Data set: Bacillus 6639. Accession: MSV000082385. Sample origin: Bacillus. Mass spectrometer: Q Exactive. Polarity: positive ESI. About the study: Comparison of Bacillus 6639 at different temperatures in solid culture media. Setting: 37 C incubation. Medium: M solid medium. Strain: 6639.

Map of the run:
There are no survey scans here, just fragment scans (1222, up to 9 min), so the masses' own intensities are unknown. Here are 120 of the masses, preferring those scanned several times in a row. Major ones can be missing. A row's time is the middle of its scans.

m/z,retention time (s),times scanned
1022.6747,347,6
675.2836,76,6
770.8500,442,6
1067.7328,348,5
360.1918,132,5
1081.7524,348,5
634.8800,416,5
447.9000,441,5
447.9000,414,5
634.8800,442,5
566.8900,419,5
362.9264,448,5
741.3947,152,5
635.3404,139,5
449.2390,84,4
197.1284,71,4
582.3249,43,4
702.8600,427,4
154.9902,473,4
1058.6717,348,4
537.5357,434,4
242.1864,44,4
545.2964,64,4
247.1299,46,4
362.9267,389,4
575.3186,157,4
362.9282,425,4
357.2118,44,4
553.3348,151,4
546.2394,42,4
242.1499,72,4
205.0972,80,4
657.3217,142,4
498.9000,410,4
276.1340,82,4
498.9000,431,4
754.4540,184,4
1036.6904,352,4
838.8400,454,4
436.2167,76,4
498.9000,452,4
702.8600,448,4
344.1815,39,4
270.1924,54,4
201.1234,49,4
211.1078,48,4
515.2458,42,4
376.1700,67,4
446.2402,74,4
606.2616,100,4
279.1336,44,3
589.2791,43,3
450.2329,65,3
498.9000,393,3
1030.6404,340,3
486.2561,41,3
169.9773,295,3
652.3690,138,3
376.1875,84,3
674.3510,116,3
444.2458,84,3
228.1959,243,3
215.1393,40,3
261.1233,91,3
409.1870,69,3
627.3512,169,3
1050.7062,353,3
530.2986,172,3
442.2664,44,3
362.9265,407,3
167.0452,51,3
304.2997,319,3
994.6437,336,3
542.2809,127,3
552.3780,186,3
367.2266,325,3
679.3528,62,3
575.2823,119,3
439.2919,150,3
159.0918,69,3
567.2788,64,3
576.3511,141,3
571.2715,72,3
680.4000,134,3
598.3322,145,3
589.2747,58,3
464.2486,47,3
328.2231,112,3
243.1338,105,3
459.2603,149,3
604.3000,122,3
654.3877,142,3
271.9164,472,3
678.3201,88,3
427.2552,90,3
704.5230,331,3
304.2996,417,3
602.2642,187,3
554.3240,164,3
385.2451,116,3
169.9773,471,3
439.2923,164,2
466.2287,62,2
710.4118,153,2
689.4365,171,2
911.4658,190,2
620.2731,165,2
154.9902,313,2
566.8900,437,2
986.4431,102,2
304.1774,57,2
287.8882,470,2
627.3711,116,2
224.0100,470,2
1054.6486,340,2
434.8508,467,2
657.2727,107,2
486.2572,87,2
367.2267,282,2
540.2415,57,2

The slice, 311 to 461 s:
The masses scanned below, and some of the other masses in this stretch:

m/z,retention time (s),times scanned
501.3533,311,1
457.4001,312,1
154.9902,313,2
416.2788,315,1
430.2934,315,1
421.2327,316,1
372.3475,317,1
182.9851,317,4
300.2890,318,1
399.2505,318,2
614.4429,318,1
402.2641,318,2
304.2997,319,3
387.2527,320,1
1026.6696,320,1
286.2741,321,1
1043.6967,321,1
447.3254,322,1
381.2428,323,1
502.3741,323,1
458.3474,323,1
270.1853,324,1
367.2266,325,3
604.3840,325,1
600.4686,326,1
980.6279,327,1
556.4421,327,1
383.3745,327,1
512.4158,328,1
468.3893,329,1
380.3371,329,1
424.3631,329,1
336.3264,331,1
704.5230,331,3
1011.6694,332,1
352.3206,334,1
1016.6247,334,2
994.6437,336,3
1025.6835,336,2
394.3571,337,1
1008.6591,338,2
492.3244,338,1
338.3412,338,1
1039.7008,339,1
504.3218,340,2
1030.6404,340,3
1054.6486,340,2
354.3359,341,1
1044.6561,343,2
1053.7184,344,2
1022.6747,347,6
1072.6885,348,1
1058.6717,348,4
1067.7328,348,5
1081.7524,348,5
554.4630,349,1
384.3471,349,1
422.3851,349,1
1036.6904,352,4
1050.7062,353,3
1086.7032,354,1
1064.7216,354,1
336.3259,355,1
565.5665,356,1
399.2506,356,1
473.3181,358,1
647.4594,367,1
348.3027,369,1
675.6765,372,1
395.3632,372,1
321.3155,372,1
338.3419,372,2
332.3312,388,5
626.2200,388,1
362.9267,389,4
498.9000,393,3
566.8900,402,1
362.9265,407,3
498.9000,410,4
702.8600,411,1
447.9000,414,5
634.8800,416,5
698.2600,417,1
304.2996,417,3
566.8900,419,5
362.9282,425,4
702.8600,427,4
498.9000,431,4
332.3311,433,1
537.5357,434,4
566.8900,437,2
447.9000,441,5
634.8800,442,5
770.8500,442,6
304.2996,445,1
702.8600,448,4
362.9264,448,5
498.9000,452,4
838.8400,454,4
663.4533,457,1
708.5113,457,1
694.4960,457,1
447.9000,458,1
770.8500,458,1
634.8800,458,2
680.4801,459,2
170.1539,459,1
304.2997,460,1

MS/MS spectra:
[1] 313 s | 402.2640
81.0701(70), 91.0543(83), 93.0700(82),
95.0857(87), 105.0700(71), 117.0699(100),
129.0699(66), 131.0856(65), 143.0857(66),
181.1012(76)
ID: The ion is C24H36NO4+.
Annotated peaks:
  181.1012 C14H13+
  143.0857 C11H11+
  131.0856 C10H11+
  129.0699 C10H9+
  117.0699 C9H9+
  105.0700 C8H9+
  95.0857 C7H11+
  93.0700 C7H9+
  91.0543 C7H7+
  81.0701 C6H9+

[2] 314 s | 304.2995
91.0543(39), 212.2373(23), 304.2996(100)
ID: The ion is C21H38N+. Class: Benzene and substituted derivatives.
Annotated peaks:
  304.2996 C21H38N+ precursor
  212.2373 C14H30N+ (C7H8 lost)
  91.0543 C7H7+

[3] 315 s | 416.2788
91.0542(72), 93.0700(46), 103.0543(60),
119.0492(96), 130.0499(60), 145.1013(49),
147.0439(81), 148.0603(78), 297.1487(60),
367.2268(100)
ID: Formula candidates: C25H38NO4+, score 0.70. If right, neutral C25H37NO4, [M+H]+. Under C25H38NO4+: peaks explained: 367.2268 C24H31O3+, 148.0603 C5H10NO4+, 147.0439 C9H7O2+, 145.1013 C11H13+, 130.0499 C5H8NO3+, 119.0492 C8H7O+, 103.0543 C8H7+, 93.0700 C7H9+, 91.0542 C7H7+.

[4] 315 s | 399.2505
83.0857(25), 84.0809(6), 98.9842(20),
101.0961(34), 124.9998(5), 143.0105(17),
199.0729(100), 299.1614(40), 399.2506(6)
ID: Putatively Tri(butoxyethyl)phosphate (C18H39O7P, [M+H]+): CCCCOCCOP(=O)(OCCOCCCC)OCCOCCCC No standard was run, so an isomer is possible. Class: Organic acids and derivatives / Organic phosphoric acids and derivatives.
Annotated peaks:
  399.2506 C18H40O7P+ precursor
  299.1614 C12H28O6P+ (piece *OP(=O)(OCCOCCCC)OCCOCCCC)
  199.0729 C6H16O5P+
  143.0105 C2H8O5P+
  124.9998 C2H6O4P+
  101.0961 C6H13O+ (piece *CCOCCCC)
  98.9842 H4O4P+
  83.0857 C6H11+

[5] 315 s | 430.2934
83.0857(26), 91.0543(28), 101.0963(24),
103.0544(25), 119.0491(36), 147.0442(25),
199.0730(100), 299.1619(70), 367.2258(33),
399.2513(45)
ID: Neutral losses: CH5N to 399.2513. By mass alone: 103.0544 C8H7+, 101.0963 C6H13O+, 91.0543 C7H7+, 83.0857 C6H11+. Commonly read as 91.0543 (benzyl or tropylium), though other structures fit.

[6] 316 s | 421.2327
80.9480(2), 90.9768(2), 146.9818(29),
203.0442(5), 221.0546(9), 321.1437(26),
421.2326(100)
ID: Comes out with scan 4, and the two masses fit one molecule, C18H39O7P, as [M+H]+ there and [M+Na]+ here. That would make the ion C18H39NaO7P+.
Annotated peaks:
  421.2326 C18H39NaO7P+ precursor
  321.1437 C12H27NaO6P+ (C6H12O lost)
  221.0546 C6H15NaO5P+
  203.0442 C6H13NaO4P+
  146.9818 C2H5NaO4P+
Candidates for C18H39O7P [M+Na]+, with the chance of each:
  Tri(butoxyethyl)phosphate, CCCCOCCOP(=O)(OCCOCCCC)OCCOCCCC, p=0.17
  something else, p=0.83

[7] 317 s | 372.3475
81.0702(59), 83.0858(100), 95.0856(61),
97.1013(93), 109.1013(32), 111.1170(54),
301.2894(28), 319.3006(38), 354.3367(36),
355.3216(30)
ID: The ion is C22H46NO3+.
Annotated peaks:
  355.3216 C22H43O3+ (NH3 lost)
  354.3367 C22H44NO2+ (H2O lost)
  319.3006 C22H39O+ (2 H2O + NH3 lost)
  301.2894 C22H37+
  111.1170 C8H15+
  109.1013 C8H13+
  97.1013 C7H13+
  95.0856 C7H11+
  83.0858 C6H11+
  81.0702 C6H9+

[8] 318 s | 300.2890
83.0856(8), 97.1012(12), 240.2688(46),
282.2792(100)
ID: C18H38NO2+; most likely C18H37NO2 as [M+H]+. No structure assigned.
Annotated peaks:
  282.2792 C18H36NO+ (H2O lost)
  240.2688 C16H34N+ (C2H4O2 lost)
  97.1012 C7H13+
  83.0856 C6H11+

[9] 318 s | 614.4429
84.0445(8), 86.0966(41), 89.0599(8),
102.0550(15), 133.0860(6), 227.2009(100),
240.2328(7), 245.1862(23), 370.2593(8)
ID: By mass alone: 133.0860 C6H13O3+, 102.0550 C4H8NO2+, 89.0599 C4H9O2+, 86.0966 C5H12N+, 84.0445 C4H6NO+. Commonly read as 86.0966 (leucine or isoleucine immonium), though other structures fit.

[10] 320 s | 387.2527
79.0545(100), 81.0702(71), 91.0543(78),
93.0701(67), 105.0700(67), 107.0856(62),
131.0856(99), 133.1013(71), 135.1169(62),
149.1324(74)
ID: C24H35O4+; most likely C24H34O4 as [M+H]+. No structure assigned.
Annotated peaks:
  149.1324 C11H17+
  135.1169 C10H15+
  133.1013 C10H13+
  131.0856 C10H11+
  107.0856 C8H11+
  105.0700 C8H9+
  93.0701 C7H9+
  91.0543 C7H7+
  81.0702 C6H9+
  79.0545 C6H7+

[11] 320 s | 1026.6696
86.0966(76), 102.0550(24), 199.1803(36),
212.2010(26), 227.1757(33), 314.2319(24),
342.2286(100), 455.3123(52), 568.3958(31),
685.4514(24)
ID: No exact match. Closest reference: Surfactin A, CC(C)CCCCCCCC1CC(=O)NC(CCC(=O)O)C(=O)NC(CC(C)C)C(=O)NC(CC(C)C)C(=O)NC(C(C)C)C(=O)NC(CC(=O)O)C(=O)NC(CC(C)C)C(=O)NC(CC(C)C)C(=O)O1 ([M+H]+ 1008.6591), shifted by +18.0106 (+H2O). Ion formula C51H92N7O14+. Suggests water added: a hydrated form, or a less dehydrated ion of the same compound. Treat the relationship as a lead only.
Annotated peaks:
  314.2319 C17H32NO4+
  227.1757 C12H23N2O2+
  212.2010 C13H26NO+
  199.1803 C11H23N2O+
  102.0550 C4H8NO2+
  86.0966 C5H12N+

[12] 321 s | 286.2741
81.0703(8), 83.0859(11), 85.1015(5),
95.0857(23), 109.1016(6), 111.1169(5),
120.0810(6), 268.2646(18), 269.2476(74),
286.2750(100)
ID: [M+H]+ of C17H35NO2; probably Pentadecanoyl Ethanolamide, CCCCCCCCCCCCCCC(=O)NCCO or a near isomer. Class: Organonitrogen compounds.
Annotated peaks:
  286.2750 C17H36NO2+ precursor
  269.2476 C17H33O2+ (NH3 lost)
  268.2646 C17H34NO+ (H2O lost)
  111.1169 C8H15+ (C9H21NO2 lost)
  109.1016 C8H13+
  95.0857 C7H11+
  85.1015 C6H13+
  83.0859 C6H11+
  81.0703 C6H9+
Candidates for C17H35NO2 [M+H]+, with the chance of each:
  Pentadecanoyl Ethanolamide, CCCCCCCCCCCCCCC(=O)NCCO, p=0.13
  something else, p=0.87

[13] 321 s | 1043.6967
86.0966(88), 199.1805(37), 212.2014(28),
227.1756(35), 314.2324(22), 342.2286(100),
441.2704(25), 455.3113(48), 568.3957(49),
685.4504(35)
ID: C51H95N8O14+; most likely C51H91N7O14 as [M+NH4]+. No structure assigned.
Annotated peaks:
  455.3113 C24H43N2O6+
  314.2324 C17H32NO4+
  227.1756 C12H23N2O2+
  212.2014 C13H26NO+
  199.1805 C11H23N2O+
  86.0966 C5H12N+
Candidates for C51H91N7O14 [M+NH4]+, with the chance of each:
  CC(C)CCCCCCCC(O)CC(=O)NC(CCC(=O)O)C(=O)NC(CC(C)C)C(=O)NC(CC(C)C)C(=O)NC(C(=O)NC(CC(=O)O)C(=O)NC(CC(C)C)C(=O)NC(CC(C)C)C(=O)O)C(C)C, p=0.48
  something else, p=0.52

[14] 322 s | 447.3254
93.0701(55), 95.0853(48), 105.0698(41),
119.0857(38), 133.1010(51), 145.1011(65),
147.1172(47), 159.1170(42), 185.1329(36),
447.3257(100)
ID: Precursor ion composition C31H43O2+; no structure assigned.
Annotated peaks:
  447.3257 C31H43O2+ precursor
  185.1329 C14H17+
  159.1170 C12H15+
  147.1172 C11H15+
  145.1011 C11H13+
  133.1010 C10H13+
  119.0857 C9H11+
  105.0698 C8H9+
  95.0853 C7H11+
  93.0701 C7H9+

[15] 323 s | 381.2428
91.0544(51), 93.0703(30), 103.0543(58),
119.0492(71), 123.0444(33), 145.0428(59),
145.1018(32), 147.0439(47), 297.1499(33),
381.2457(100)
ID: The ion is C25H33O3+.
Annotated peaks:
  381.2457 C25H33O3+ precursor
  147.0439 C9H7O2+
  145.1018 C11H13+
  123.0444 C7H7O2+
  119.0492 C8H7O+
  103.0543 C8H7+
  93.0703 C7H9+
  91.0544 C7H7+

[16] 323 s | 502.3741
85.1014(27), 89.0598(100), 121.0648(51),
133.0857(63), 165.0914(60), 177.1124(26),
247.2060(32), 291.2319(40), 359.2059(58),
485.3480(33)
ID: C27H52NO7+; most likely C27H48O7 as [M+NH4]+. No structure assigned. Class: Benzene and substituted derivatives.
Annotated peaks:
  485.3480 C27H49O7+ (NH3 lost)
  359.2059 C18H31O7+ (C9H21N lost)
  247.2060 C17H27O+
  165.0914 C10H13O2+
  121.0648 C8H9O+
  85.1014 C6H13+
Candidates for C27H48O7 [M+NH4]+, with the chance of each:
  CCCCCCC(C)(C)c1ccc(OCCOCCOCCOCCOCCOCCO)cc1, p=0.21
  CCCCCCCCCc1ccc(OCCOCCOCCOCCOCCOCCO)cc1, p=0.14
  something else, p=0.65

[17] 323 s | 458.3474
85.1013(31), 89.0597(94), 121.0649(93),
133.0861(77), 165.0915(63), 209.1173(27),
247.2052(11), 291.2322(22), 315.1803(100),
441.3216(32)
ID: C25H48NO6+; most likely C25H44O6 as [M+NH4]+. No structure assigned. Class: Benzene and substituted derivatives.
Annotated peaks:
  441.3216 C25H45O6+ (NH3 lost)
  315.1803 C16H27O6+ (C9H21N lost)
  247.2052 C17H27O+
  209.1173 C12H17O3+
  165.0915 C10H13O2+
  121.0649 C8H9O+
  85.1013 C6H13+
Candidates for C25H44O6 [M+NH4]+, with the chance of each:
  CCCCCCC(C)(C)c1ccc(OCCOCCOCCOCCOCCO)cc1, p=0.28
  CCCCCCCCCc1ccc(OCCOCCOCCOCCOCCO)cc1, p=0.14
  something else, p=0.58

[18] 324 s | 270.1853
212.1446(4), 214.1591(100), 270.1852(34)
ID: C18H24NO+; most likely C18H23NO as [M+H]+. No structure assigned.
Annotated peaks:
  270.1852 C18H24NO+ precursor
  214.1591 C15H20N+ (C3H4O lost)

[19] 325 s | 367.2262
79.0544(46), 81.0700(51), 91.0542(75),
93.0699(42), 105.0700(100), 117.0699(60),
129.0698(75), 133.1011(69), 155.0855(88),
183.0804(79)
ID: The ion is C24H31O3+.
Annotated peaks:
  183.0804 C13H11O+ (C11H20O2 lost)
  155.0855 C12H11+
  133.1011 C10H13+
  129.0698 C10H9+
  117.0699 C9H9+
  105.0700 C8H9+
  93.0699 C7H9+
  91.0542 C7H7+
  81.0700 C6H9+
  79.0544 C6H7+

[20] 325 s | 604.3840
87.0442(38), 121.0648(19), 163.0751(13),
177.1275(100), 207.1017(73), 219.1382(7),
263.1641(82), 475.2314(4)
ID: [M+NH4]+ of C34H50O8, probably Cc1cc(CCC(=O)OCCOCCOCCOC(=O)CCc2cc(C)c(O)c(C(C)(C)C)c2)cc(C(C)(C)C)c1O. Class: Benzene and substituted derivatives.
Annotated peaks:
  475.2314 C26H35O8+ (C8H19N lost)
  263.1641 C16H23O3+ (piece *CCOC(=O)CCc1cc(C)c(O)c(C(C)(C)C)c1)
  219.1382 C14H19O2+ (piece *C(=O)CCc1cc(C)c(O)c(C(C)(C)C)c1)
  207.1017 C12H15O3+
  177.1275 C12H17O+ (piece *Cc1cc(C)c(O)c(C(C)(C)C)c1)
  163.0751 C10H11O2+
  121.0648 C8H9O+
  87.0442 C4H7O2+
Candidates for C34H50O8 [M+NH4]+, with the chance of each:
  Cc1cc(CCC(=O)OCCOCCOCCOC(=O)CCc2cc(C)c(O)c(C(C)(C)C)c2)cc(C(C)(C)C)c1O, p=0.85
  something else, p=0.15

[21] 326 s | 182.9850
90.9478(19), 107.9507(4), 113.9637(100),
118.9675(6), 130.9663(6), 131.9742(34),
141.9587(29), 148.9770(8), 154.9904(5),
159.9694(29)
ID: Likely inorganic or metal-containing ion.

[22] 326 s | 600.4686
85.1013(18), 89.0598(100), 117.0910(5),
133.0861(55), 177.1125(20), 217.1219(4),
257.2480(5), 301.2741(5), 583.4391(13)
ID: [M+NH4]+ of C30H62O10. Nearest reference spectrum Polidocanol, CCCCCCCCCCCCOCCOCCOCCOCCOCCOCCOCCOCCOCCO; the fit is partial, so an isomer is as likely. Branching and double-bond position are not determined by this spectrum. (Organic oxygen compounds > Organooxygen compounds).
Annotated peaks:
  301.2741 C18H37O3+
  257.2480 C16H33O2+
  177.1125 C8H17O4+
  133.0861 C6H13O3+
  117.0910 C6H13O2+
  89.0598 C4H9O2+
  85.1013 C6H13+

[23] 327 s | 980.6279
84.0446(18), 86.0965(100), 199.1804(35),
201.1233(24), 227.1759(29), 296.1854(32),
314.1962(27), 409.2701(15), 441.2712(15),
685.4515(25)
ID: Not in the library, but it fragments like Surfactin B (CC(C)CCCCCCCCC1CC(=O)NC(CCC(=O)O)C(=O)NC(CC(C)C)C(=O)NC(CC(C)C)C(=O)NC(C(C)C)C(=O)NC(CC(=O)O)C(=O)NC(CC(C)C)C(=O)NC(CC(C)C)C(=O)O1) offset by -42.0470 = -C3H6. Ion C49H86N7O13+, neutral C49H85N7O13. Suggests C3H6 fewer (shorter chain). The link is tentative.
Annotated peaks:
  441.2712 C21H37N4O6+
  314.1962 C16H28NO5+
  296.1854 C16H26NO4+
  227.1759 C12H23N2O2+
  201.1233 C9H17N2O3+
  199.1804 C11H23N2O+
  86.0965 C5H12N+
  84.0446 C4H6NO+

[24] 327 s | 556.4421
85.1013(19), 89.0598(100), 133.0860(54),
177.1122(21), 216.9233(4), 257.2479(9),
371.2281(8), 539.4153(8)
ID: Tentatively Octaethylene glycol monododecyl ether, CCCCCCCCCCCCOCCOCCOCCOCCOCCOCCOCCOCCO or a related isomer (C28H58O9, [M+NH4]+). Class: Organooxygen compounds.
Annotated peaks:
  539.4153 C28H59O9+ (NH3 lost)
  371.2281 C16H35O9+ (C12H27N lost)
  257.2479 C16H33O2+
  177.1122 C8H17O4+
  133.0860 C6H13O3+
  89.0598 C4H9O2+
  85.1013 C6H13+

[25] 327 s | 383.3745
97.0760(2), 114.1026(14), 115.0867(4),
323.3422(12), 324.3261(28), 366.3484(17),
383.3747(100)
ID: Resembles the [M+H]+ spectrum of a known compound (CCCCCCCCCCCCCCCC(=O)NCCCCN=C(N)N, m/z 369.3588); the precursor differs by +CH2. So [M+H]+ of C22H46N4O. Likely change: one more CH2 (methylated form or homolog).
Annotated peaks:
  383.3747 C22H47N4O+ precursor
  366.3484 C22H44N3O+ (NH3 lost)
  324.3261 C21H42NO+ (CH5N3 lost)
  323.3422 C21H43N2+ (CH4N2O lost)
  115.0867 C5H11N2O+
  114.1026 C5H12N3+
  97.0760 C5H9N2+

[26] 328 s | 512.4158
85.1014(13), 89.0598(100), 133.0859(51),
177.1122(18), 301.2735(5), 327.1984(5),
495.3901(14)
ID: Tentatively Dodecylheptaglycol, CCCCCCCCCCCCOCCOCCOCCOCCOCCOCCOCCO or a related isomer (C26H54O8, [M+NH4]+). Class: Organooxygen compounds.
Annotated peaks:
  495.3901 C26H55O8+ (NH3 lost)
  177.1122 C8H17O4+
  133.0859 C6H13O3+
  89.0598 C4H9O2+
  85.1014 C6H13+

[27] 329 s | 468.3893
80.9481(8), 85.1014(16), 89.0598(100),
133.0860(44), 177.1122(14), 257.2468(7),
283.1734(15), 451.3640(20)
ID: C24H54NO7+; most likely C24H50O7 as [M+NH4]+. No structure assigned. Class: Organooxygen compounds.
Annotated peaks:
  451.3640 C24H51O7+ (NH3 lost)
  257.2468 C16H33O2+
  85.1014 C6H13+
Candidates for C24H50O7 [M+NH4]+, with the chance of each:
  Hexaethylene glycol monododecyl ether, CCCCCCCCCCCCOCCOCCOCCOCCOCCOCCO, p=0.38
  CCCCCCCCCCC(C)OCCOCCOCCOCCOCCOCCO (in silico), p=0.05
  something else, p=0.57

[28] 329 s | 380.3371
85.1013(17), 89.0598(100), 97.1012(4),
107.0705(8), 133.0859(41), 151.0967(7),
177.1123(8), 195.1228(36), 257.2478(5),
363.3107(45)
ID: [M+NH4]+ of C20H42O5; probably 3,6,9,12-Tetraoxatetracosan-1-ol, CCCCCCCCCCCCOCCOCCOCCOCCO or a near isomer. Class: Organooxygen compounds.
Annotated peaks:
  363.3107 C20H43O5+ (NH3 lost)
  195.1228 C8H19O5+ (C12H27N lost)
  151.0967 C6H15O4+
  107.0705 C4H11O3+
  97.1012 C7H13+
  85.1013 C6H13+

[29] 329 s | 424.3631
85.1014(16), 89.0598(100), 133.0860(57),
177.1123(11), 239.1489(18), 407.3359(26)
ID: [M+NH4]+ of C22H46O6; probably Laureth-5, CCCCCCCCCCCCOCCOCCOCCOCCOCCO or a near isomer. Class: Organooxygen compounds.
Annotated peaks:
  407.3359 C22H47O6+ (NH3 lost)
  239.1489 C10H23O6+ (C12H27N lost)
  85.1014 C6H13+

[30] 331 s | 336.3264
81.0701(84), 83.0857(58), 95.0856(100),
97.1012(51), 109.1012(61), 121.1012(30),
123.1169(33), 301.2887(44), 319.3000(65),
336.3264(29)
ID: C22H42NO+; most likely C22H41NO as [M+H]+. No structure assigned.
Annotated peaks:
  336.3264 C22H42NO+ precursor
  319.3000 C22H39O+ (NH3 lost)
  301.2887 C22H37+ (H2O + NH3 lost)
  123.1169 C9H15+
  121.1012 C9H13+
  109.1012 C8H13+
  97.1012 C7H13+
  95.0856 C7H11+
  83.0857 C6H11+
  81.0701 C6H9+

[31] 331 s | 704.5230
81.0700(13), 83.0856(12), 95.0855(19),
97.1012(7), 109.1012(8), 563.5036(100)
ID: phosphatidylethanolamine; PE 33:1; C38H74NO8P; [M+H]+.
Annotated peaks:
  563.5036 C36H67O4+ (C2H8NO4P lost)
  109.1012 C8H13+
  97.1012 C7H13+
  95.0855 C7H11+
  83.0856 C6H11+
  81.0700 C6H9+

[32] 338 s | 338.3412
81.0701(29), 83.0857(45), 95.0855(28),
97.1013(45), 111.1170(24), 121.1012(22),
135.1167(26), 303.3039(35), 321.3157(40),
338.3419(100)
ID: C22H44NO+; most likely C22H43NO as [M+H]+. No structure assigned.
Annotated peaks:
  338.3419 C22H44NO+ precursor
  321.3157 C22H41O+ (NH3 lost)
  303.3039 C22H39+ (H2O + NH3 lost)
  135.1167 C10H15+
  121.1012 C9H13+
  111.1170 C8H15+
  97.1013 C7H13+
  95.0855 C7H11+
  83.0857 C6H11+
  81.0701 C6H9+

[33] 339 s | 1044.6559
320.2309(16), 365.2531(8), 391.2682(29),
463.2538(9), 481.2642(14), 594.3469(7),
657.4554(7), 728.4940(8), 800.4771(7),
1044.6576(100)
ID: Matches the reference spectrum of Surfactin B. Formula C52H91N7O13, ion [M+Na]+, structure CC(C)CCCCCCCCC1CC(=O)NC(CCC(=O)O)C(=O)NC(CC(C)C)C(=O)NC(CC(C)C)C(=O)NC(C(C)C)C(=O)NC(CC(=O)O)C(=O)NC(CC(C)C)C(=O)NC(CC(C)C)C(=O)O1. Branching and double-bond position are not determined by this spectrum. (Peptidomimetics).
Annotated peaks:
  1044.6576 C52H91N7NaO13+ precursor
  320.2309 C16H31N3NaO2+

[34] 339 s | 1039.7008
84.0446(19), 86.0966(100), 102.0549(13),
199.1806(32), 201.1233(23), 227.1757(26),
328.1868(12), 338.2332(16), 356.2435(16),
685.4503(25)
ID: Appears at about the same time as scan 33, and together they fit one molecule, C52H91N7O13, as [M+Na]+ there and [M+NH4]+ here. [M+NH4]+ of C52H91N7O13: Surfactin B, CC(C)CCCCCCCCC1CC(=O)NC(CCC(=O)O)C(=O)NC(CC(C)C)C(=O)NC(CC(C)C)C(=O)NC(C(C)C)C(=O)NC(CC(=O)O)C(=O)NC(CC(C)C)C(=O)NC(CC(C)C)C(=O)O1, or an isomer much like it. Class: Peptidomimetics.
Annotated peaks:
  328.1868 C15H26N3O5+
  227.1757 C12H23N2O2+
  201.1233 C9H17N2O3+
  199.1806 C11H23N2O+
  102.0549 C4H8NO2+
  86.0966 C5H12N+
  84.0446 C4H6NO+
Candidates for C52H91N7O13 [M+NH4]+, with the chance of each:
  Surfactin B, CC(C)CCCCCCCCC1CC(=O)NC(CCC(=O)O)C(=O)NC(CC(C)C)C(=O)NC(CC(C)C)C(=O)NC(C(C)C)C(=O)NC(CC(=O)O)C(=O)NC(CC(C)C)C(=O)NC(CC(C)C)C(=O)O1, p=0.17
  Surfactin, CCCCCCCCCCCC1CC(=O)NC(CCC(=O)O)C(=O)NC(CC(C)C)C(=O)NC(CC(C)C)C(=O)NC(C(C)C)C(=O)NC(CC(=O)O)C(=O)NC(CC(C)C)C(=O)NC(CC(C)C)C(=O)O1, p=0.09
  CCC(C)C1NC(=O)C(CC(C)C)NC(=O)C(CC(=O)O)NC(=O)C(C(C)C)NC(=O)C(CC(C)C)NC(=O)C(CC(C)C)NC(=O)C(CCC(=O)O)NC(=O)CC(CCCCCCCCC(C)C)OC1=O, p=0.06
  CCC(C)CCCCCCCC1CC(=O)NC(CCC(=O)O)C(=O)NC(CC(C)C)C(=O)NC(CC(C)C)C(=O)NC(C(C)C)C(=O)NC(CC(=O)O)C(=O)NC(CC(C)C)C(=O)NC(CC(C)C)C(=O)O1, p=0.04
  something else, p=0.64

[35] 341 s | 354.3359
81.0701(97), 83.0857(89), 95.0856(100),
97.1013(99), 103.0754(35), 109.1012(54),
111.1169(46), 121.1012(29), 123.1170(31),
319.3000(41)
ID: The ion is C22H44NO2+.
Annotated peaks:
  319.3000 C22H39O+ (H2O + NH3 lost)
  123.1170 C9H15+
  121.1012 C9H13+
  111.1169 C8H15+
  109.1012 C8H13+
  103.0754 C5H11O2+
  97.1013 C7H13+
  95.0856 C7H11+
  83.0857 C6H11+
  81.0701 C6H9+

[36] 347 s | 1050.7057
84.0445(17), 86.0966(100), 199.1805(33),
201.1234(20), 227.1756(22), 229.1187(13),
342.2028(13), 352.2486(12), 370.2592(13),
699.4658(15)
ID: C54H96N7O13+; most likely C54H95N7O13 as [M+H]+. No structure assigned. Class: Peptidomimetics.
Annotated peaks:
  229.1187 C10H17N2O4+
  227.1756 C12H23N2O2+
  201.1234 C9H17N2O3+
  199.1805 C11H23N2O+
  86.0966 C5H12N+
  84.0445 C4H6NO+
Candidates for C54H95N7O13 [M+H]+, with the chance of each:
  CC(C)CCCCCCCCCC1CC(=O)NC(CCC(=O)O)C(=O)NC(CC(C)C)C(=O)NC(CC(C)C)C(=O)NC(CC(C)C)C(=O)NC(CC(=O)O)C(=O)NC(CC(C)C)C(=O)NC(CC(C)C)C(=O)O1 (in silico), p=0.19
  [Ile4,7]Surfactin, CCCCCCCCCCCCC1CC(=O)NC(CCC(=O)O)C(=O)NC(CC(C)C)C(=O)NC(CC(C)C)C(=O)NC(C(C)CC)C(=O)NC(CC(=O)O)C(=O)NC(CC(C)C)C(=O)NC(C(C)CC)C(=O)O1, p=0.03
  something else, p=0.78

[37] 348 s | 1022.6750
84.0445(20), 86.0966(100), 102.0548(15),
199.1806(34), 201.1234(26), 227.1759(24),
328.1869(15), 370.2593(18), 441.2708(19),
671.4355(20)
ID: Appears at about the same time as scan 33, and the two masses fit one molecule, C52H91N7O13, as [M+Na]+ there and [M+H]+ here. The ion is then C52H92N7O13+.
Annotated peaks:
  328.1869 C15H26N3O5+
  227.1759 C12H23N2O2+
  201.1234 C9H17N2O3+
  199.1806 C11H23N2O+
  102.0548 C4H8NO2+
  86.0966 C5H12N+
  84.0445 C4H6NO+
Candidates for C52H91N7O13 [M+H]+, with the chance of each:
  CC(C)CCCCCCCCCC1CC(=O)NC(CCC(=O)O)C(=O)NC(CC(C)C)C(=O)NC(CC(C)C)C(=O)NC(C(C)C)C(=O)NC(CC(=O)O)C(=O)NC(CC(C)C)C(=O)NC(C(C)C)C(=O)O1, p=0.44
  CCC(C)CCCCCCCCC1CC(=O)NC(CCC(=O)O)C(=O)NC(CC(C)C)C(=O)NC(CC(C)C)C(=O)NC(C(C)C)C(=O)NC(CC(=O)O)C(=O)NC(CC(C)C)C(=O)NC(C(C)C)C(=O)O1, p=0.12
  CCCCCCCCCCCCCC1OC(=O)C(CC(C)C)NC(=O)C(CC(C)C)NC(=O)C(CC(=O)O)NC(=O)C(C(C)C)NC(=O)C(CC(C)C)NC(=O)C(C(C)C)NC(=O)C(CCC(=O)O)NC1=O, p=0.04
  something else, p=0.40

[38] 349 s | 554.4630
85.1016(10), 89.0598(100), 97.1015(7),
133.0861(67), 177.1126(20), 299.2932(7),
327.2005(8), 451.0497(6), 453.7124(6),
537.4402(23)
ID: C29H64NO8+; most likely C29H60O8 as [M+NH4]+. No structure assigned. Class: Organooxygen compounds.
Annotated peaks:
  327.2005 C14H31O8+
  97.1015 C7H13+
  85.1016 C6H13+
Candidates for C29H60O8 [M+NH4]+, with the chance of each:
  CCCCCCCCCCCCCCCOCCOCCOCCOCCOCCOCCOCCO, p=0.48
  something else, p=0.52

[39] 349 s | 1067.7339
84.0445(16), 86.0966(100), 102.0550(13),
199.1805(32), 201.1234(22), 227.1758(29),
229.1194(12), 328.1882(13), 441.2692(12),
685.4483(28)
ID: Comes out with scan 36, and together they fit one molecule, C54H95N7O13, as [M+H]+ there and [M+NH4]+ here. [M+NH4]+ of C54H95N7O13: Surfactin D, CC(C)CCCCCCCCCCC1CC(=O)NC(CCC(=O)O)C(=O)NC(CC(C)C)C(=O)NC(CC(C)C)C(=O)NC(C(C)C)C(=O)NC(CC(=O)O)C(=O)NC(CC(C)C)C(=O)NC(CC(C)C)C(=O)O1, or an isomer much like it. Class: Peptidomimetics.
Annotated peaks:
  441.2692 C20H41O10+
  328.1882 C16H22N7O+
  229.1194 C11H13N6+
  227.1758 C12H23N2O2+
  201.1234 C9H17N2O3+
  199.1805 C11H23N2O+
  102.0550 C4H8NO2+
  86.0966 C5H12N+
  84.0445 C4H6NO+
Candidates for C54H95N7O13 [M+NH4]+, with the chance of each:
  Surfactin D, CC(C)CCCCCCCCCCC1CC(=O)NC(CCC(=O)O)C(=O)NC(CC(C)C)C(=O)NC(CC(C)C)C(=O)NC(C(C)C)C(=O)NC(CC(=O)O)C(=O)NC(CC(C)C)C(=O)NC(CC(C)C)C(=O)O1, p=0.14
  CCCCCCCCCCCCCC1CC(=O)NC(CCC(=O)O)C(=O)NC(CC(C)C)C(=O)NC(CC(C)C)C(=O)NC(C(C)C)C(=O)NC(CC(=O)O)C(=O)NC(CC(C)C)C(=O)NC(CC(C)C)C(=O)O1 (in silico), p=0.04
  something else, p=0.82

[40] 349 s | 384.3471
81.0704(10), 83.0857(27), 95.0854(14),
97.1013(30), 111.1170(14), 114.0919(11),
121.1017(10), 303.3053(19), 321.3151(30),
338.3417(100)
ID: C23H46NO3+; most likely C23H45NO3 as [M+H]+. No structure assigned.
Annotated peaks:
  338.3417 C22H44NO+ (CH2O2 lost)
  321.3151 C22H41O+ (CH5NO2 lost)
  303.3053 C22H39+
  121.1017 C9H13+
  114.0919 C6H12NO+
  111.1170 C8H15+
  97.1013 C7H13+
  95.0854 C7H11+
  83.0857 C6H11+
  81.0704 C6H9+
Candidates for C23H45NO3 [M+H]+, with the chance of each:
  23-amino-23-oxotricosanoic acid, NC(=O)CCCCCCCCCCCCCCCCCCCCCC(=O)O, p=0.14
  something else, p=0.86

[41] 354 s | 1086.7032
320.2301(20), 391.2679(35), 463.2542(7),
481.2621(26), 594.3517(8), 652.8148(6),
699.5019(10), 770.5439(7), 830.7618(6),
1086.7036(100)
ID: C55H97N7NaO13+; most likely C55H97N7O13 as [M+Na]+. No structure assigned. Class: Peptidomimetics.

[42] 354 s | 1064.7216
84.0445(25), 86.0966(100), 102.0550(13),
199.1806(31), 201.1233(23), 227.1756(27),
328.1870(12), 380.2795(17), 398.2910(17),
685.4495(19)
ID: Elutes with scan 41, and the two masses fit one molecule, C55H97N7O13, as [M+Na]+ there and [M+H]+ here. That would make the ion C55H98N7O13+.
Annotated peaks:
  380.2795 C22H38NO4+
  328.1870 C15H26N3O5+
  227.1756 C12H23N2O2+
  201.1233 C9H17N2O3+
  199.1806 C11H23N2O+
  102.0550 C4H8NO2+
  86.0966 C5H12N+
  84.0445 C4H6NO+

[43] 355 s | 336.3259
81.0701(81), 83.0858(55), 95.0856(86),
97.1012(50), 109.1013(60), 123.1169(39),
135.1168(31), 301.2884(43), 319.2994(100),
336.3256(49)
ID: C22H42NO+; most likely C22H41NO as [M+H]+. No structure assigned.
Annotated peaks:
  336.3256 C22H42NO+ precursor
  319.2994 C22H39O+ (NH3 lost)
  301.2884 C22H37+ (H2O + NH3 lost)
  135.1168 C10H15+
  123.1169 C9H15+
  109.1013 C8H13+
  97.1012 C7H13+
  95.0856 C7H11+
  83.0858 C6H11+
  81.0701 C6H9+

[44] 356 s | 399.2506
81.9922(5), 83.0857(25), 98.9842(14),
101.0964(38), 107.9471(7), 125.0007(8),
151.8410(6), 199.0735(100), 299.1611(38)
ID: C18H39O7P, [M+H]+: Tri(butoxyethyl)phosphate or an isomer (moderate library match). CCCCOCCOP(=O)(OCCOCCCC)OCCOCCCC. Class: Organic acids and derivatives / Organic phosphoric acids and derivatives.
Annotated peaks:
  299.1611 C12H28O6P+ (C6H12O lost)
  199.0735 C6H16O5P+
  125.0007 C2H6O4P+
  101.0964 C6H13O+
  98.9842 H4O4P+
  83.0857 C6H11+

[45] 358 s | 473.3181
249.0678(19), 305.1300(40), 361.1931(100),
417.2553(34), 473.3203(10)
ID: C29H46O3P+; most likely C29H45O3P as [M+H]+. No structure assigned. Class: Benzene and substituted derivatives.
Annotated peaks:
  473.3203 C29H46O3P+ precursor
  417.2553 C25H38O3P+ (C4H8 lost)
  361.1931 C21H30O3P+ (C8H16 lost)
  305.1300 C17H22O3P+ (C12H24 lost)
  249.0678 C13H14O3P+
Candidates for C29H45O3P [M+H]+, with the chance of each:
  CC(C)(C)c1ccc(OP(C)(=O)Oc2ccc(C(C)(C)C)cc2C(C)(C)C)c(C(C)(C)C)c1, p=0.25
  bis(2,4-ditert-butylphenyl) methyl phosphite, COP(Oc1ccc(C(C)(C)C)cc1C(C)(C)C)Oc1ccc(C(C)(C)C)cc1C(C)(C)C, p=0.14
  Cc1cc(C(C)(C)C)c(OP(O)Oc2ccc(C(C)(C)C)cc2C(C)(C)C)c(C(C)(C)C)c1, p=0.11
  something else, p=0.50

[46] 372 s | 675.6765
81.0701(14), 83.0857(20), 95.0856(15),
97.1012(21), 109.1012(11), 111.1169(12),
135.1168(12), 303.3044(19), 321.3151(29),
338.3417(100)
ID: The ion is C44H87N2O2+. Class: Fatty Acyls.
Annotated peaks:
  338.3417 C22H44NO+
  321.3151 C22H41O+
  303.3044 C22H39+
  135.1168 C10H15+
  111.1169 C8H15+
  109.1012 C8H13+
  97.1012 C7H13+
  95.0856 C7H11+
  83.0857 C6H11+
  81.0701 C6H9+

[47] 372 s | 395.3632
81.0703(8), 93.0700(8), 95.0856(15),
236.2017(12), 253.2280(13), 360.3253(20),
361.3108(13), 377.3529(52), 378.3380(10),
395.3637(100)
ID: The ion is C24H47N2O2+.
Annotated peaks:
  395.3637 C24H47N2O2+ precursor
  378.3380 C24H44NO2+ (NH3 lost)
  377.3529 C24H45N2O+ (H2O lost)
  360.3253 C24H42NO+ (H2O + NH3 lost)
  253.2280 C15H29N2O+ (C9H18O lost)
  236.2017 C15H26NO+ (C9H21NO lost)
  95.0856 C7H11+
  93.0700 C7H9+
  81.0703 C6H9+

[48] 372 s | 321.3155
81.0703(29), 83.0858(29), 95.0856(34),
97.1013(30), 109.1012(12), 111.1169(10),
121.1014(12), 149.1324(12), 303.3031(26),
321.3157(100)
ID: The ion is C22H41O+. Class: Fatty Acyls. Possibly formed in the source.
Annotated peaks:
  321.3157 C22H41O+ precursor
  149.1324 C11H17+ (C11H24O lost)
  121.1014 C9H13+
  111.1169 C8H15+
  109.1012 C8H13+
  97.1013 C7H13+
  95.0856 C7H11+
  83.0858 C6H11+
  81.0703 C6H9+

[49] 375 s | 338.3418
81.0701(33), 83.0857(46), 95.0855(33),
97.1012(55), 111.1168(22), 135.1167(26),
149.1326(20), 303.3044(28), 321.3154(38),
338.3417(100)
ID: The ion is C22H44NO+. Class: Fatty Acyls. Possibly formed in the source.
Annotated peaks:
  338.3417 C22H44NO+ precursor
  321.3154 C22H41O+ (NH3 lost)
  303.3044 C22H39+ (H2O + NH3 lost)
  149.1326 C11H17+
  135.1167 C10H15+
  111.1168 C8H15+
  97.1012 C7H13+
  95.0855 C7H11+
  83.0857 C6H11+
  81.0701 C6H9+

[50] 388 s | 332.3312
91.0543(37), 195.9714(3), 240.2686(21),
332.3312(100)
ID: [M]+ of C23H42N: Benzyl-dimethyl-tetradecylammonium, CCCCCCCCCCCCCC[N+](C)(C)Cc1ccccc1, or an isomer much like it. Class: Benzene and substituted derivatives.
Annotated peaks:
  332.3312 C23H42N+ precursor
  240.2686 C16H34N+ (C7H8 lost)
  91.0543 C7H7+

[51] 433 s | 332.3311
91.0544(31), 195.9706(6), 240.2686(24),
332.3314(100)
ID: [M]+ of C23H42N: Benzyl-dimethyl-tetradecylammonium, CCCCCCCCCCCCCC[N+](C)(C)Cc1ccccc1, or an isomer much like it. Class: Benzene and substituted derivatives.
Annotated peaks:
  332.3314 C23H42N+ precursor
  240.2686 C16H34N+ (C7H8 lost)
  91.0544 C7H7+

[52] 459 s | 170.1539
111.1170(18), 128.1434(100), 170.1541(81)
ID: C10H20NO+; most likely C10H19NO as [M+H]+. No structure assigned.
Annotated peaks:
  170.1541 C10H20NO+ precursor
  128.1434 C8H18N+ (C2H2O lost)
  111.1170 C8H15+ (C2H5NO lost)

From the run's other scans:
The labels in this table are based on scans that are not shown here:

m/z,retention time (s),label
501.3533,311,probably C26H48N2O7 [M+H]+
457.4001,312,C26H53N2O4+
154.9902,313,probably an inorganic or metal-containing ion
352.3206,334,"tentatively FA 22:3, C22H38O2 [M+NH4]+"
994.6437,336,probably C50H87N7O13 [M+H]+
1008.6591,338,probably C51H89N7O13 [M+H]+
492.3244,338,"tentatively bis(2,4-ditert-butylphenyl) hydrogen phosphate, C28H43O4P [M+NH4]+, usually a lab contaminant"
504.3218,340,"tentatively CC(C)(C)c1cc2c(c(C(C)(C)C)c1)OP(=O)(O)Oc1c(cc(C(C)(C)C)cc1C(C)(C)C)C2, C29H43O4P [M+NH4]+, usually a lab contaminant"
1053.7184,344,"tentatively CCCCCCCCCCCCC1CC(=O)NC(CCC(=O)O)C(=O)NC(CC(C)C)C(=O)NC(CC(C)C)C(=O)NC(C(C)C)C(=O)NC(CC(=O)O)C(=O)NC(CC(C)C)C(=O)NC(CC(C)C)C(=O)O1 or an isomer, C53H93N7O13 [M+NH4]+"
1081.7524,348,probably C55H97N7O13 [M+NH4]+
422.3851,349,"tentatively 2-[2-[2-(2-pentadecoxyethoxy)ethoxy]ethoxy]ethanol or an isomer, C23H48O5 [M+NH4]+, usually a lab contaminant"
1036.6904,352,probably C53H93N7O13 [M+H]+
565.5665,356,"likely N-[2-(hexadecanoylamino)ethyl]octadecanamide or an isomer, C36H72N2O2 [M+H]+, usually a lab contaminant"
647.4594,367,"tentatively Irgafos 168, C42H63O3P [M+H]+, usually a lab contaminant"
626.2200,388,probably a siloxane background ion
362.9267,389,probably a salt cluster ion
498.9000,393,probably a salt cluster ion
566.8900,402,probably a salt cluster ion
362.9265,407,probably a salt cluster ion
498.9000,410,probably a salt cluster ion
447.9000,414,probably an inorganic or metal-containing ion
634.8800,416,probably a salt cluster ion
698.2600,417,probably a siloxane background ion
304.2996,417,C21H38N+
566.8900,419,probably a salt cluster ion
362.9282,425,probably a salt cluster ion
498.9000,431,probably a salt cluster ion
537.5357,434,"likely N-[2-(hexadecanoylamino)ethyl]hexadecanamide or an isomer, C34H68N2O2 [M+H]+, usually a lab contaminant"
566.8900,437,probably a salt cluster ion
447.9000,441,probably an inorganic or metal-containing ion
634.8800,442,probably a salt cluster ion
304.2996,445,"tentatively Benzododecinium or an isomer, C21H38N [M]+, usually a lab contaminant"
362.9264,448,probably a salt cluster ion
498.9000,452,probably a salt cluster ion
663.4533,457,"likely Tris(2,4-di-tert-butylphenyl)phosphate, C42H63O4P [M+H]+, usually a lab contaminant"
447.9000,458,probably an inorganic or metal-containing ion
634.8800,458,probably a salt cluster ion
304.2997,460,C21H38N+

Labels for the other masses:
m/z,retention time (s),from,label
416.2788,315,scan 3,not assigned
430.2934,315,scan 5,not assigned
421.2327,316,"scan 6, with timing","probably [M+Na]+ of the molecule that gives 399.2505 (putatively Tri(butoxyethyl)phosphate), usually a lab contaminant"
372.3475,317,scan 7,C22H46NO3+
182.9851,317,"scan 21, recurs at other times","probably an inorganic or metal-containing ion (perhaps background, or a peak's tail)"
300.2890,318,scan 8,probably C18H37NO2 [M+H]+
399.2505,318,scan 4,"putatively Tri(butoxyethyl)phosphate, C18H39O7P [M+H]+, usually a lab contaminant"
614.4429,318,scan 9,not assigned
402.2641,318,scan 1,C24H36NO4+
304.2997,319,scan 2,C21H38N+
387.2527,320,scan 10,probably C24H34O4 [M+H]+
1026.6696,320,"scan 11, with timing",probably [M+H]+ of the molecule that gives 1043.6967 (C51H91N7O14)
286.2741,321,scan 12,"likely Pentadecanoyl Ethanolamide or an isomer, C17H35NO2 [M+H]+"
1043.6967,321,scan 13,probably C51H91N7O14 [M+NH4]+
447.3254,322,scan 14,C31H43O2+
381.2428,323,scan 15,C25H33O3+
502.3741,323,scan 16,probably C27H48O7 [M+NH4]+
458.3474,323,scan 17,probably C25H44O6 [M+NH4]+
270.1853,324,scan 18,probably C18H23NO [M+H]+
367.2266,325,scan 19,C24H31O3+
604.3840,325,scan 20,"likely Cc1cc(CCC(=O)OCCOCCOCCOC(=O)CCc2cc(C)c(O)c(C(C)(C)C)c2)cc(C(C)(C)C)c1O, C34H50O8 [M+NH4]+, usually a lab contaminant"
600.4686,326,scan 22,"tentatively Polidocanol or an isomer, C30H62O10 [M+NH4]+, usually a lab contaminant"
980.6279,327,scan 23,C49H86N7O13+
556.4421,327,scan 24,"tentatively Octaethylene glycol monododecyl ether or an isomer, C28H58O9 [M+NH4]+, usually a lab contaminant"
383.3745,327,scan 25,probably C22H46N4O [M+H]+
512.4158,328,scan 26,"tentatively Dodecylheptaglycol or an isomer, C26H54O8 [M+NH4]+, usually a lab contaminant"
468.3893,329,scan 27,"probably C24H50O7 [M+NH4]+, in a PEG-type series, so probably a contaminant"
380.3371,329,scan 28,"likely 3,6,9,12-Tetraoxatetracosan-1-ol or an isomer, C20H42O5 [M+NH4]+, usually a lab contaminant"
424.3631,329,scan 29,"likely Laureth-5 or an isomer, C22H46O6 [M+NH4]+, usually a lab contaminant"
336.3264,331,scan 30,probably C22H41NO [M+H]+
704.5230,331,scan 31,"PE 33:1, C38H74NO8P [M+H]+"
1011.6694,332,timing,probably [M+NH4]+ of the molecule that gives 994.6437 (C50H87N7O13)
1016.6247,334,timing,probably [M+Na]+ of the molecule that gives 994.6437 (C50H87N7O13)
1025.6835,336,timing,probably [M+NH4]+ of the molecule that gives 1008.6591 (C51H89N7O13)
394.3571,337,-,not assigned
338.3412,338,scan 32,probably C22H43NO [M+H]+
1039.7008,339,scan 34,"Surfactin B or an isomer, C52H91N7O13 [M+NH4]+"
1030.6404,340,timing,probably [M+Na]+ of the molecule that gives 1008.6591 (C51H89N7O13)
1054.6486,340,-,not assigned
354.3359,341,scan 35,C22H44NO2+
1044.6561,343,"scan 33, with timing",probably [M+Na]+ of the molecule that gives 1039.7008 (Surfactin B or an isomer)
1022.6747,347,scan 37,probably C52H91N7O13 [M+H]+
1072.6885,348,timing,probably [M+Na]+ of the molecule that gives 1067.7328 (Surfactin D or an isomer)
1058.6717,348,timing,probably [M+Na]+ of the molecule that gives 1053.7184 (C53H93N7O13)
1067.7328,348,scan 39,"Surfactin D or an isomer, C54H95N7O13 [M+NH4]+"
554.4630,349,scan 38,probably C29H60O8 [M+NH4]+
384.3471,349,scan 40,probably C23H45NO3 [M+H]+
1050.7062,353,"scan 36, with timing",probably [M+H]+ of the molecule that gives 1067.7328 (Surfactin D or an isomer)
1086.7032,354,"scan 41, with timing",probably [M+Na]+ of the molecule that gives 1064.7216 (C55H97N7O13)
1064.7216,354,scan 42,probably C55H97N7O13 [M+H]+
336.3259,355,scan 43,probably C22H41NO [M+H]+
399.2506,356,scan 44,"tentatively Tri(butoxyethyl)phosphate or an isomer, C18H39O7P [M+H]+, usually a lab contaminant"
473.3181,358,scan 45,probably C29H45O3P [M+H]+
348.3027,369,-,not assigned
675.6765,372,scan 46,C44H87N2O2+
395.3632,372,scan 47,C24H47N2O2+
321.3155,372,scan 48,C22H41O+
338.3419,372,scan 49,C22H44NO+
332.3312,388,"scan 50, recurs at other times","Benzyl-dimethyl-tetradecylammonium or an isomer, C23H42N [M]+, usually a lab contaminant (perhaps background, or a peak's tail)"
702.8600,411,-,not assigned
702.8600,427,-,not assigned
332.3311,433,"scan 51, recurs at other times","Benzyl-dimethyl-tetradecylammonium or an isomer, C23H42N [M]+, usually a lab contaminant (perhaps background, or a peak's tail)"
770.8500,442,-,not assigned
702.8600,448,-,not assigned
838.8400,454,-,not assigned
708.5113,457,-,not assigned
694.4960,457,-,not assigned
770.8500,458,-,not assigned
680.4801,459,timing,"probably [M+NH4]+ of the molecule that gives 663.4533 (likely Tris(2,4-di-tert-butylphenyl)phosphate), usually a lab contaminant"
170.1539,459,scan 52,probably C10H19NO [M+H]+

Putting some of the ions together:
- At 318 s, 2 masses probably come from one molecule, putatively Tri(butoxyethyl)phosphate (C18H39O7P), usually a lab contaminant: 399.2505 [M+H]+ and 421.2327 [M+Na]+.
- At 321 s, 2 masses probably come from one molecule, C51H91N7O14: 1043.6967 [M+NH4]+ and 1026.6696 [M+H]+.
- At 336 s, 3 masses probably come from one molecule, C50H87N7O13: 994.6437 [M+H]+, 1016.6247 [M+Na]+ and 1011.6694 [M+NH4]+.
- At 338 s, 3 masses probably come from one molecule, C51H89N7O13: 1008.6591 [M+H]+, 1030.6404 [M+Na]+ and 1025.6835 [M+NH4]+.
- At 339 s, 2 masses probably come from one molecule, Surfactin B or an isomer (C52H91N7O13): 1039.7008 [M+NH4]+ and 1044.6561 [M+Na]+.
- At 344 s, 2 masses probably come from one molecule, tentatively CCCCCCCCCCCCC1CC(=O)NC(CCC(=O)O)C(=O)NC(CC(C)C)C(=O)NC(CC(C)C)C(=O)NC(C(C)C)C(=O)NC(CC(=O)O)C(=O)NC(CC(C)C)C(=O)NC(CC(C)C)C(=O)O1 or an isomer (C53H93N7O13): 1053.7184 [M+NH4]+ and 1058.6717 [M+Na]+.
- At 348 s, 3 masses probably come from one molecule, Surfactin D or an isomer (C54H95N7O13): 1067.7328 [M+NH4]+, 1050.7062 [M+H]+ and 1072.6885 [M+Na]+.
- At 354 s, 2 masses probably come from one molecule, C55H97N7O13: 1064.7216 [M+H]+ and 1086.7032 [M+Na]+.
- At 457 s, 2 masses probably come from one molecule, likely Tris(2,4-di-tert-butylphenyl)phosphate (C42H63O4P), usually a lab contaminant: 663.4533 [M+H]+ and 680.4801 [M+NH4]+.